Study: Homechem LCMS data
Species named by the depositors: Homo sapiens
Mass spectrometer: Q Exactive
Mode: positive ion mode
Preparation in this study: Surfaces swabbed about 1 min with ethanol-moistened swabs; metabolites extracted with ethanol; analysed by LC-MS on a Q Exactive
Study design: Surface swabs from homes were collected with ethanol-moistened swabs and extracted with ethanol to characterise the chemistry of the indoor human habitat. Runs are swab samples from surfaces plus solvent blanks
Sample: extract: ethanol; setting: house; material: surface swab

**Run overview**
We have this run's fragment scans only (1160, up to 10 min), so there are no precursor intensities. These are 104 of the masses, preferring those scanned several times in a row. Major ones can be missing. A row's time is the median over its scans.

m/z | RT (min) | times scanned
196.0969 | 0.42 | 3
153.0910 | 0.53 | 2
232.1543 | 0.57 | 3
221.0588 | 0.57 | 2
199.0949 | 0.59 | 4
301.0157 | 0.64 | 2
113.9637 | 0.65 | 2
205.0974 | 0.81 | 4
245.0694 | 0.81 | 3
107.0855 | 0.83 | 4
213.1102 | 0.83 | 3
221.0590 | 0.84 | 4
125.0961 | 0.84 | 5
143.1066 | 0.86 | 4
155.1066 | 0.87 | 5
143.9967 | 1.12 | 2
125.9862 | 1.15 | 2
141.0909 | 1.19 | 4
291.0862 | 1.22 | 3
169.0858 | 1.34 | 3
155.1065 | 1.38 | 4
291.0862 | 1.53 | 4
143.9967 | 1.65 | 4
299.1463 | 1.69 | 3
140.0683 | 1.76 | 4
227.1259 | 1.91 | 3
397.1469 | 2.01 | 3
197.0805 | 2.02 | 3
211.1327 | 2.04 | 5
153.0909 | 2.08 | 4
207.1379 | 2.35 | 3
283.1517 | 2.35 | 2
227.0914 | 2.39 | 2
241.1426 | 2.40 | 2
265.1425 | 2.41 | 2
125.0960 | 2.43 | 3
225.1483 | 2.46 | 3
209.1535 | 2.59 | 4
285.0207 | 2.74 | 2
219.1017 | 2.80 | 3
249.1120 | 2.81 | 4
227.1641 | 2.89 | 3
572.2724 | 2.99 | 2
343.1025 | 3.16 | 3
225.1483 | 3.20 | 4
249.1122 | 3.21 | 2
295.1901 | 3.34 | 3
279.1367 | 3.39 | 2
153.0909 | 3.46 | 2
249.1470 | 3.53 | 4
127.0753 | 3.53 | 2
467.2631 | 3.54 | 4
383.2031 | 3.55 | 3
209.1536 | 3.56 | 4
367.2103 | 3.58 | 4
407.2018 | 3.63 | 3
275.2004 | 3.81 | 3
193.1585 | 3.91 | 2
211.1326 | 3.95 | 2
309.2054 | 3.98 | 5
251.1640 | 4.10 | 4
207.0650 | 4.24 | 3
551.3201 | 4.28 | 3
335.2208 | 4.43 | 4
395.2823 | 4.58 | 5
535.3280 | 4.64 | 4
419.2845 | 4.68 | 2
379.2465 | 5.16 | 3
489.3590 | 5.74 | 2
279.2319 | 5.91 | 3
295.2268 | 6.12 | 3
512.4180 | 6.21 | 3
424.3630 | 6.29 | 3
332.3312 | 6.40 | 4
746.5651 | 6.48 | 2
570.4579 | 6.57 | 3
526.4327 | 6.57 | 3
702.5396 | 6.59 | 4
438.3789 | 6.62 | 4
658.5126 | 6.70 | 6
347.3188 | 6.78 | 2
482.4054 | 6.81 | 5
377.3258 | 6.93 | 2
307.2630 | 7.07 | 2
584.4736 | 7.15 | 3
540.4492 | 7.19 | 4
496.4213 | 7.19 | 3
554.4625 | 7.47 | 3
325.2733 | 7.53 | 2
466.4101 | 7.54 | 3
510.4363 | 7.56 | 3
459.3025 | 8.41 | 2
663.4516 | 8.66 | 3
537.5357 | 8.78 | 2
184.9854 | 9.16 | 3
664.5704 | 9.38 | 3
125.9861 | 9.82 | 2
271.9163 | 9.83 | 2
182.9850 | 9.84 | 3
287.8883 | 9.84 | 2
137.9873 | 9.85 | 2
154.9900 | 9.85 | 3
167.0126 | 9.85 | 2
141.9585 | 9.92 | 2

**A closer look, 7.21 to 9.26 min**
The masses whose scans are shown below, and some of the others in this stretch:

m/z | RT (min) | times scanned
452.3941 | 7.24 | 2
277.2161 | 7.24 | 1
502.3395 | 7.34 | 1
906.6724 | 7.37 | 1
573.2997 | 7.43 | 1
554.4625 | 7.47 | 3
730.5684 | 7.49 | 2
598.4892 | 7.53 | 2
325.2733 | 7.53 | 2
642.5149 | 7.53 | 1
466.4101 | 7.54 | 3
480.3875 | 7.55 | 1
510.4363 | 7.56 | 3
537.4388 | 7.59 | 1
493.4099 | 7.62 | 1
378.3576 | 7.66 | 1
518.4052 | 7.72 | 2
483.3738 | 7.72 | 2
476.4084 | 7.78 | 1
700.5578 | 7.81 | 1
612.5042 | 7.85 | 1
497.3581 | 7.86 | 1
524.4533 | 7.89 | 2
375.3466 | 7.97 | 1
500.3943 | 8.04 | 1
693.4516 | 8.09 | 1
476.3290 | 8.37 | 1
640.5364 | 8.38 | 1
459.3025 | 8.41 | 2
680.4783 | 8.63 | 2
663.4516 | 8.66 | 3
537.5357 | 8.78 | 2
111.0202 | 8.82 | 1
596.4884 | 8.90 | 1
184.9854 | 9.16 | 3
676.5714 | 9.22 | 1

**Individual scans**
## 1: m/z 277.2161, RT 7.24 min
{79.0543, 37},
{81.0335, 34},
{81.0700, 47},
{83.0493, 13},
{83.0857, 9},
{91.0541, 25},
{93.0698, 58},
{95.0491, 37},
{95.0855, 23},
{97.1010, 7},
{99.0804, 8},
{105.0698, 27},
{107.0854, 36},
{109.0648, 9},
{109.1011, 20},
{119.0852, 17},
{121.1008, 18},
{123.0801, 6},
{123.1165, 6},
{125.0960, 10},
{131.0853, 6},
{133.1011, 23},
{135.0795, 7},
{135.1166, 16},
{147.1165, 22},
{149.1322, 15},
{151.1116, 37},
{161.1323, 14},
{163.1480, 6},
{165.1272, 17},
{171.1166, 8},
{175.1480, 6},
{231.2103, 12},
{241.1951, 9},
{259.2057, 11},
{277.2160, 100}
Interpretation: Ion formula C18H29O2+; adduct and structure open.
Fragment ions: 277.2160: precursor; 259.2057: C18H27O+ (loss of H2O); 241.1951: C18H25+ (loss of 2 H2O); 231.2103: C17H27+ (loss of CH2O2); 175.1480: C13H19+; 165.1272: C11H17O+; 163.1480: C12H19+; 161.1323: C12H17+; 151.1116: C10H15O+; 149.1322: C11H17+; 147.1165: C11H15+; 135.1166: C10H15+; 135.0795: C9H11O+; 133.1011: C10H13+; 131.0853: C10H11+; 125.0960: C8H13O+; 123.1165: C9H15+; 123.0801: C8H11O+; 121.1008: C9H13+; 119.0852: C9H11+; 109.1011: C8H13+; 109.0648: C7H9O+; 107.0854: C8H11+; 105.0698: C8H9+; 99.0804: C6H11O+; 97.1010: C7H13+; 95.0855: C7H11+; 95.0491: C6H7O+; 93.0698: C7H9+; 91.0541: C7H7+; 83.0857: C6H11+; 83.0493: C5H7O+; 81.0700: C6H9+; 81.0335: C5H5O+; 79.0543: C6H7+

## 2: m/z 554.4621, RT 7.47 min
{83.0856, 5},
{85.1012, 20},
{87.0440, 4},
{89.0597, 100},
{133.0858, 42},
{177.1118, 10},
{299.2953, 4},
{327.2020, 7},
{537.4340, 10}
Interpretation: Likely formula C29H60O8 ([M+NH4]+, ion C29H64NO8+). Likely class: Organooxygen compounds.
Fragment ions: 537.4340: C29H61O8+ (loss of NH3); 327.2020: C14H31O8+; 299.2953: C19H39O2+; 87.0440: C4H7O2+; 85.1012: C6H13+; 83.0856: C6H11+
Structure candidates for C29H60O8 [M+NH4]+, most likely first: CCCCCCCCCCCCCCCOCCOCCOCCOCCOCCOCCOCCO, p=0.48; none of these, p=0.52

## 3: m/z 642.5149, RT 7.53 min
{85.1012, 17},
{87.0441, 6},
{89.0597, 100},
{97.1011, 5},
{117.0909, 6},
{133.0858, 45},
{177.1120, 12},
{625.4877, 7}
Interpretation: Ion formula C33H72NO10+; adduct and structure open. Likely class: Organooxygen compounds.
Fragment ions: 625.4877: C33H69O10+ (loss of NH3); 177.1120: C8H17O4+; 133.0858: C6H13O3+; 117.0909: C6H13O2+; 97.1011: C7H13+; 89.0597: C4H9O2+; 87.0441: C4H7O2+; 85.1012: C6H13+

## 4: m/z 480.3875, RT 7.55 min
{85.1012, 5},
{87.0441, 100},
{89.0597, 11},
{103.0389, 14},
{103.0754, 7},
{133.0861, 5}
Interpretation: Likely formula C25H50O7 ([M+NH4]+, ion C25H54NO7+). Likely class: Carboxylic acids and derivatives.
Fragment ions: 103.0754: C5H11O2+; 103.0389: C4H7O3+; 87.0441: C4H7O2+; 85.1012: C6H13+
Structure candidates for C25H50O7 [M+NH4]+, most likely first: CCCCCCCCCCCCCCCOCCOCCOCCOCCOCC(=O)O, p=0.08; CCCCCCCCCCCCCCCOC(=O)COCCOCCOCCOCCO (in silico), p=0.03; CCCCCCCCCCCCCOCCOCCOCCOCCOCCC(=O)OC, p=0.03; CCCCCCCCCCCCCOCCOCCOCCOCCOCCOC(C)=O, p=0.03; none of these, p=0.83

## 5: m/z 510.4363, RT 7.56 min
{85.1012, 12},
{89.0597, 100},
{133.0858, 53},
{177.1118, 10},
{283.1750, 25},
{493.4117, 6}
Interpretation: Likely formula C27H56O7 ([M+NH4]+, ion C27H60NO7+). Likely class: Organooxygen compounds.
Fragment ions: 283.1750: C12H27O7+; 85.1012: C6H13+
Structure candidates for C27H56O7 [M+NH4]+, most likely first: CCCCCCCCCCCCCCCOCCOCCOCCOCCOCCOCCO, p=0.50; none of these, p=0.50

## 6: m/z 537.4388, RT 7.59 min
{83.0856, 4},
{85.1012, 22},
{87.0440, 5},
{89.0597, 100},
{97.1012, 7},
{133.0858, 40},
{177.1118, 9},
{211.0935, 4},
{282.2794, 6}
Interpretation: Likely formula C29H60O8 ([M+H]+, ion C29H61O8+). Likely class: Organooxygen compounds.
Fragment ions: 97.1012: C7H13+; 87.0440: C4H7O2+; 85.1012: C6H13+; 83.0856: C6H11+
Structure candidates for C29H60O8 [M+H]+, most likely first: CCCCCCCCCCCCOCCOCCOCCOCCOCCOCCOCCOC(C)C, p=0.11; CCCCCCCCCCCCOCCOCCOCCOCCOCCCCCOCCOCCO, p=0.10; CCCCCCCCCCCCOCC(C)OCC(C)OCC(C)OCCOCCOCCOCCO, p=0.04; none of these, p=0.75

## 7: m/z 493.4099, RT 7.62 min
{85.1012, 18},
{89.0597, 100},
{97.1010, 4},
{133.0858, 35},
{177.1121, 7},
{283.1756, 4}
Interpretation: Appears at about the same time as scan 5, and together they fit one molecule, C27H56O7, as [M+NH4]+ there and [M+H]+ here. Tentatively CCCCCCCCCCCCCCCOCCOCCOCCOCCOCCOCCO or a related isomer (C27H56O7, [M+H]+). Likely class: Organooxygen compounds.
Fragment ions: 283.1756: C12H27O7+; 97.1010: C7H13+; 85.1012: C6H13+

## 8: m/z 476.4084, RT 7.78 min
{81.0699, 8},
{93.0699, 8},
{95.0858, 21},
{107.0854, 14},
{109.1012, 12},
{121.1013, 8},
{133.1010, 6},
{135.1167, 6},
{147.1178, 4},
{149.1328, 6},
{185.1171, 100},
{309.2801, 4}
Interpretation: Likely formula C30H50O3 ([M+NH4]+, ion C30H54NO3+). This scan alone may not settle the call.
Fragment ions: 185.1171: C10H17O3+; 149.1328: C11H17+; 135.1167: C10H15+; 133.1010: C10H13+; 121.1013: C9H13+; 109.1012: C8H13+; 107.0854: C8H11+; 95.0858: C7H11+; 93.0699: C7H9+; 81.0699: C6H9+

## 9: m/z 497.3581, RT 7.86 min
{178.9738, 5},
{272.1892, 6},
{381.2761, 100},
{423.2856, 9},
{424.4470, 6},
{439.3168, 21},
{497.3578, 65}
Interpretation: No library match. Tentative formulas, best first: C27H49N2O6+, score 0.57. If C27H49N2O6+: assigned ions: 439.3168 C24H43N2O5+, 423.2856 C23H39N2O5+, 381.2761 C21H37N2O4+.

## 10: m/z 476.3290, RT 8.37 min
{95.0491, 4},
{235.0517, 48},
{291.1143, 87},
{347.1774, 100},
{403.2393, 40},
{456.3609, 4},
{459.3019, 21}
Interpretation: Tentatively bis(2,4-ditert-butylphenyl) hydrogen phosphite, CC(C)(C)c1ccc(OP(O)Oc2ccc(C(C)(C)C)cc2C(C)(C)C)c(C(C)(C)C)c1 (C28H43O3P, [M+NH4]+). Likely class: Benzene and substituted derivatives.
Fragment ions: 459.3019: C28H44O3P+ (loss of NH3); 403.2393: C24H36O3P+ (loss of C4H11N); 347.1774: C20H28O3P+; 291.1143: C16H20O3P+; 235.0517: C12H12O3P+
Structure candidates for C28H43O3P [M+NH4]+, most likely first: bis(2,4-ditert-butylphenyl) hydrogen phosphite, CC(C)(C)c1ccc(OP(O)Oc2ccc(C(C)(C)C)cc2C(C)(C)C)c(C(C)(C)C)c1, p=0.56; none of these, p=0.44

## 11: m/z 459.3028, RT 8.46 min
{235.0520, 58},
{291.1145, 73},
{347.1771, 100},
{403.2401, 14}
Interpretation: Elutes with scan 10, and the two masses fit one molecule, C28H43O3P, as [M+NH4]+ there and [M+H]+ here. The ion is then C28H44O3P+.
Fragment ions: 403.2401: C24H36O3P+ (loss of C4H8); 347.1771: C20H28O3P+; 291.1145: C16H20O3P+; 235.0520: C12H12O3P+
Structure candidates for C28H43O3P [M+H]+, most likely first: bis(2,4-ditert-butylphenyl) hydrogen phosphite, CC(C)(C)c1ccc(OP(O)Oc2ccc(C(C)(C)C)cc2C(C)(C)C)c(C(C)(C)C)c1, p=0.49; bis(3,5-ditert-butylphenyl) hydrogen phosphite, CC(C)(C)c1cc(OP(O)Oc2cc(C(C)(C)C)cc(C(C)(C)C)c2)cc(C(C)(C)C)c1, p=0.03; bis(3,4-ditert-butylphenyl) hydrogen phosphite, CC(C)(C)c1ccc(OP(O)Oc2ccc(C(C)(C)C)c(C(C)(C)C)c2)cc1C(C)(C)C, p=0.03; none of these, p=0.45

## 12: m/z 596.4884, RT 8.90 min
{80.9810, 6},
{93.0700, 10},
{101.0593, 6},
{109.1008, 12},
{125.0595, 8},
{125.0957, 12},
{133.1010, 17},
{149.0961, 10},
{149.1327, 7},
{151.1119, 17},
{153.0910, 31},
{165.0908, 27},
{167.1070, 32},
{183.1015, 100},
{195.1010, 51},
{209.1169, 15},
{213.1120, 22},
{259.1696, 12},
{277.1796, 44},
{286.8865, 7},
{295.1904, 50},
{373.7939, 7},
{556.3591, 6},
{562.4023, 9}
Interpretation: Likely formula C35H62O6 ([M+NH4]+, ion C35H66NO6+).
Fragment ions: 295.1904: C17H27O4+; 277.1796: C17H25O3+; 259.1696: C17H23O2+; 213.1120: C11H17O4+; 209.1169: C12H17O3+; 195.1010: C11H15O3+; 183.1015: C10H15O3+; 167.1070: C10H15O2+; 165.0908: C10H13O2+; 153.0910: C9H13O2+; 151.1119: C10H15O+; 149.1327: C11H17+; 149.0961: C10H13O+; 133.1010: C10H13+; 125.0957: C8H13O+; 125.0595: C7H9O2+; 109.1008: C8H13+; 101.0593: C5H9O2+; 93.0700: C7H9+

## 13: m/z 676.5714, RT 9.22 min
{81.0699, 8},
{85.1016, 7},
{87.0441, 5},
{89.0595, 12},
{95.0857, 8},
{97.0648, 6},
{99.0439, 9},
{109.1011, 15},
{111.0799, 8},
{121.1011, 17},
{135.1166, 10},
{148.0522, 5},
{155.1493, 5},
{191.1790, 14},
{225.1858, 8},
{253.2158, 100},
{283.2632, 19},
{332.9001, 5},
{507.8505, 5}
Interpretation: Formula only (level 4): ion C38H78NO8+; adduct uncertain.
Fragment ions: 283.2632: C18H35O2+; 253.2158: C16H29O2+; 191.1790: C14H23+; 135.1166: C10H15+; 121.1011: C9H13+; 111.0799: C7H11O+; 109.1011: C8H13+; 99.0439: C5H7O2+; 97.0648: C6H9O+; 95.0857: C7H11+; 87.0441: C4H7O2+; 85.1016: C6H13+; 81.0699: C6H9+

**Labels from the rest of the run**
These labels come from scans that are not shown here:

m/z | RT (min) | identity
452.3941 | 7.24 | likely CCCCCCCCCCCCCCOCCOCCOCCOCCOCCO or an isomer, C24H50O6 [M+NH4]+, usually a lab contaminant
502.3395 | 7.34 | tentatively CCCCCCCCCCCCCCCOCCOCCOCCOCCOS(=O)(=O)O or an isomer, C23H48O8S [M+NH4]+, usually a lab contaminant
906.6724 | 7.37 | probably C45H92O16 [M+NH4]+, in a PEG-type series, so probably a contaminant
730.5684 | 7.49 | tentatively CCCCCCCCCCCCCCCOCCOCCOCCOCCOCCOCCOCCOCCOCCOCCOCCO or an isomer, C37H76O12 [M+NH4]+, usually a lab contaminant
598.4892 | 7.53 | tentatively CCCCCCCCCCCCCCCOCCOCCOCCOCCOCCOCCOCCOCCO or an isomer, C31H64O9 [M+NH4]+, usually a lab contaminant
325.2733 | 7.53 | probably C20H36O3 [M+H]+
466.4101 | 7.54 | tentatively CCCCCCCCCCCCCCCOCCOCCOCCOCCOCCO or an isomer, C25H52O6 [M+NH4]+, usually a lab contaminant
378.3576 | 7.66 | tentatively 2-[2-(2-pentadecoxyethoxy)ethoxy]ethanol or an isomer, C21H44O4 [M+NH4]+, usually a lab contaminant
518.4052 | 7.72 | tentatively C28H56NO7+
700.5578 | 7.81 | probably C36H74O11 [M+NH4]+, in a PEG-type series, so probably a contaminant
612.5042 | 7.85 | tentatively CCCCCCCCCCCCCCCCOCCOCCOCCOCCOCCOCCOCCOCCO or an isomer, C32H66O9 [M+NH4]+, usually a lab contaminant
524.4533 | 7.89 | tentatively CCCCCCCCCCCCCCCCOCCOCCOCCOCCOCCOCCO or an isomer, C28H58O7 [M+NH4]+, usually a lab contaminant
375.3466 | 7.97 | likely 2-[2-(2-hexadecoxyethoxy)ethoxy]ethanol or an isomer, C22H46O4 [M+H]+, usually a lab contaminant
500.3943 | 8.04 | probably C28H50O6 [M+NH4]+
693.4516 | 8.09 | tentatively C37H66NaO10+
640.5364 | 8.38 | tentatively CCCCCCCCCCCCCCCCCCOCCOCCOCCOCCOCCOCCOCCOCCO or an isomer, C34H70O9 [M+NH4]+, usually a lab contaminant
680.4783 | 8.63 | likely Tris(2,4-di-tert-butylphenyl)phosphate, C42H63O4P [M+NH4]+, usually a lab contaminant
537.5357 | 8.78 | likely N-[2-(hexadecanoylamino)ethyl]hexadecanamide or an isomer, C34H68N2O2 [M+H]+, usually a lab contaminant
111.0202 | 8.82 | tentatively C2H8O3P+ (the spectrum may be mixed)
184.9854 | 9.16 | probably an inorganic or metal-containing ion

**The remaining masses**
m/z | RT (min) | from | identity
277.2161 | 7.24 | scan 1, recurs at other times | C18H29O2+ (perhaps background, or a peak's tail)
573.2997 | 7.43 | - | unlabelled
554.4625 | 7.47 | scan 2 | probably C29H60O8 [M+NH4]+, in a PEG-type series, so probably a contaminant
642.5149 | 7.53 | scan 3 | C33H72NO10+, in a PEG-type series, so probably a contaminant
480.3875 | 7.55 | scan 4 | probably C25H50O7 [M+NH4]+
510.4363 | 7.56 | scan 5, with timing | probably [M+NH4]+ of the molecule that gives 493.4099 (tentatively CCCCCCCCCCCCCCCOCCOCCOCCOCCOCCOCCO or an isomer), usually a lab contaminant
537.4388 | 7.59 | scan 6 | probably C29H60O8 [M+H]+
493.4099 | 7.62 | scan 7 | tentatively CCCCCCCCCCCCCCCOCCOCCOCCOCCOCCOCCO or an isomer, C27H56O7 [M+H]+, usually a lab contaminant
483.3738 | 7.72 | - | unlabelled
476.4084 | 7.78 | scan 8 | probably C30H50O3 [M+NH4]+
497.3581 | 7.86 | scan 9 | unlabelled
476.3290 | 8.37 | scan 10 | tentatively bis(2,4-ditert-butylphenyl) hydrogen phosphite, C28H43O3P [M+NH4]+, usually a lab contaminant
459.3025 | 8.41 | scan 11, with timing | probably [M+H]+ of the molecule that gives 476.3290 (C28H43O3P), usually a lab contaminant
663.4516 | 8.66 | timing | probably [M+H]+ of the molecule that gives 680.4783 (likely Tris(2,4-di-tert-butylphenyl)phosphate), usually a lab contaminant
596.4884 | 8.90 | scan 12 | probably C35H62O6 [M+NH4]+
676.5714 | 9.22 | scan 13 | C38H78NO8+

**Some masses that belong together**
- At 7.62 min, 2 masses probably come from one molecule, tentatively CCCCCCCCCCCCCCCOCCOCCOCCOCCOCCOCCO or an isomer (C27H56O7), usually a lab contaminant: 493.4099 [M+H]+ and 510.4363 [M+NH4]+.
- At 8.37 min, 2 masses probably come from one molecule, tentatively bis(2,4-ditert-butylphenyl) hydrogen phosphite (C28H43O3P), usually a lab contaminant: 476.3290 [M+NH4]+ and 459.3025 [M+H]+.
- At 8.63 min, 2 masses probably come from one molecule, likely Tris(2,4-di-tert-butylphenyl)phosphate (C42H63O4P), usually a lab contaminant: 680.4783 [M+NH4]+ and 663.4516 [M+H]+.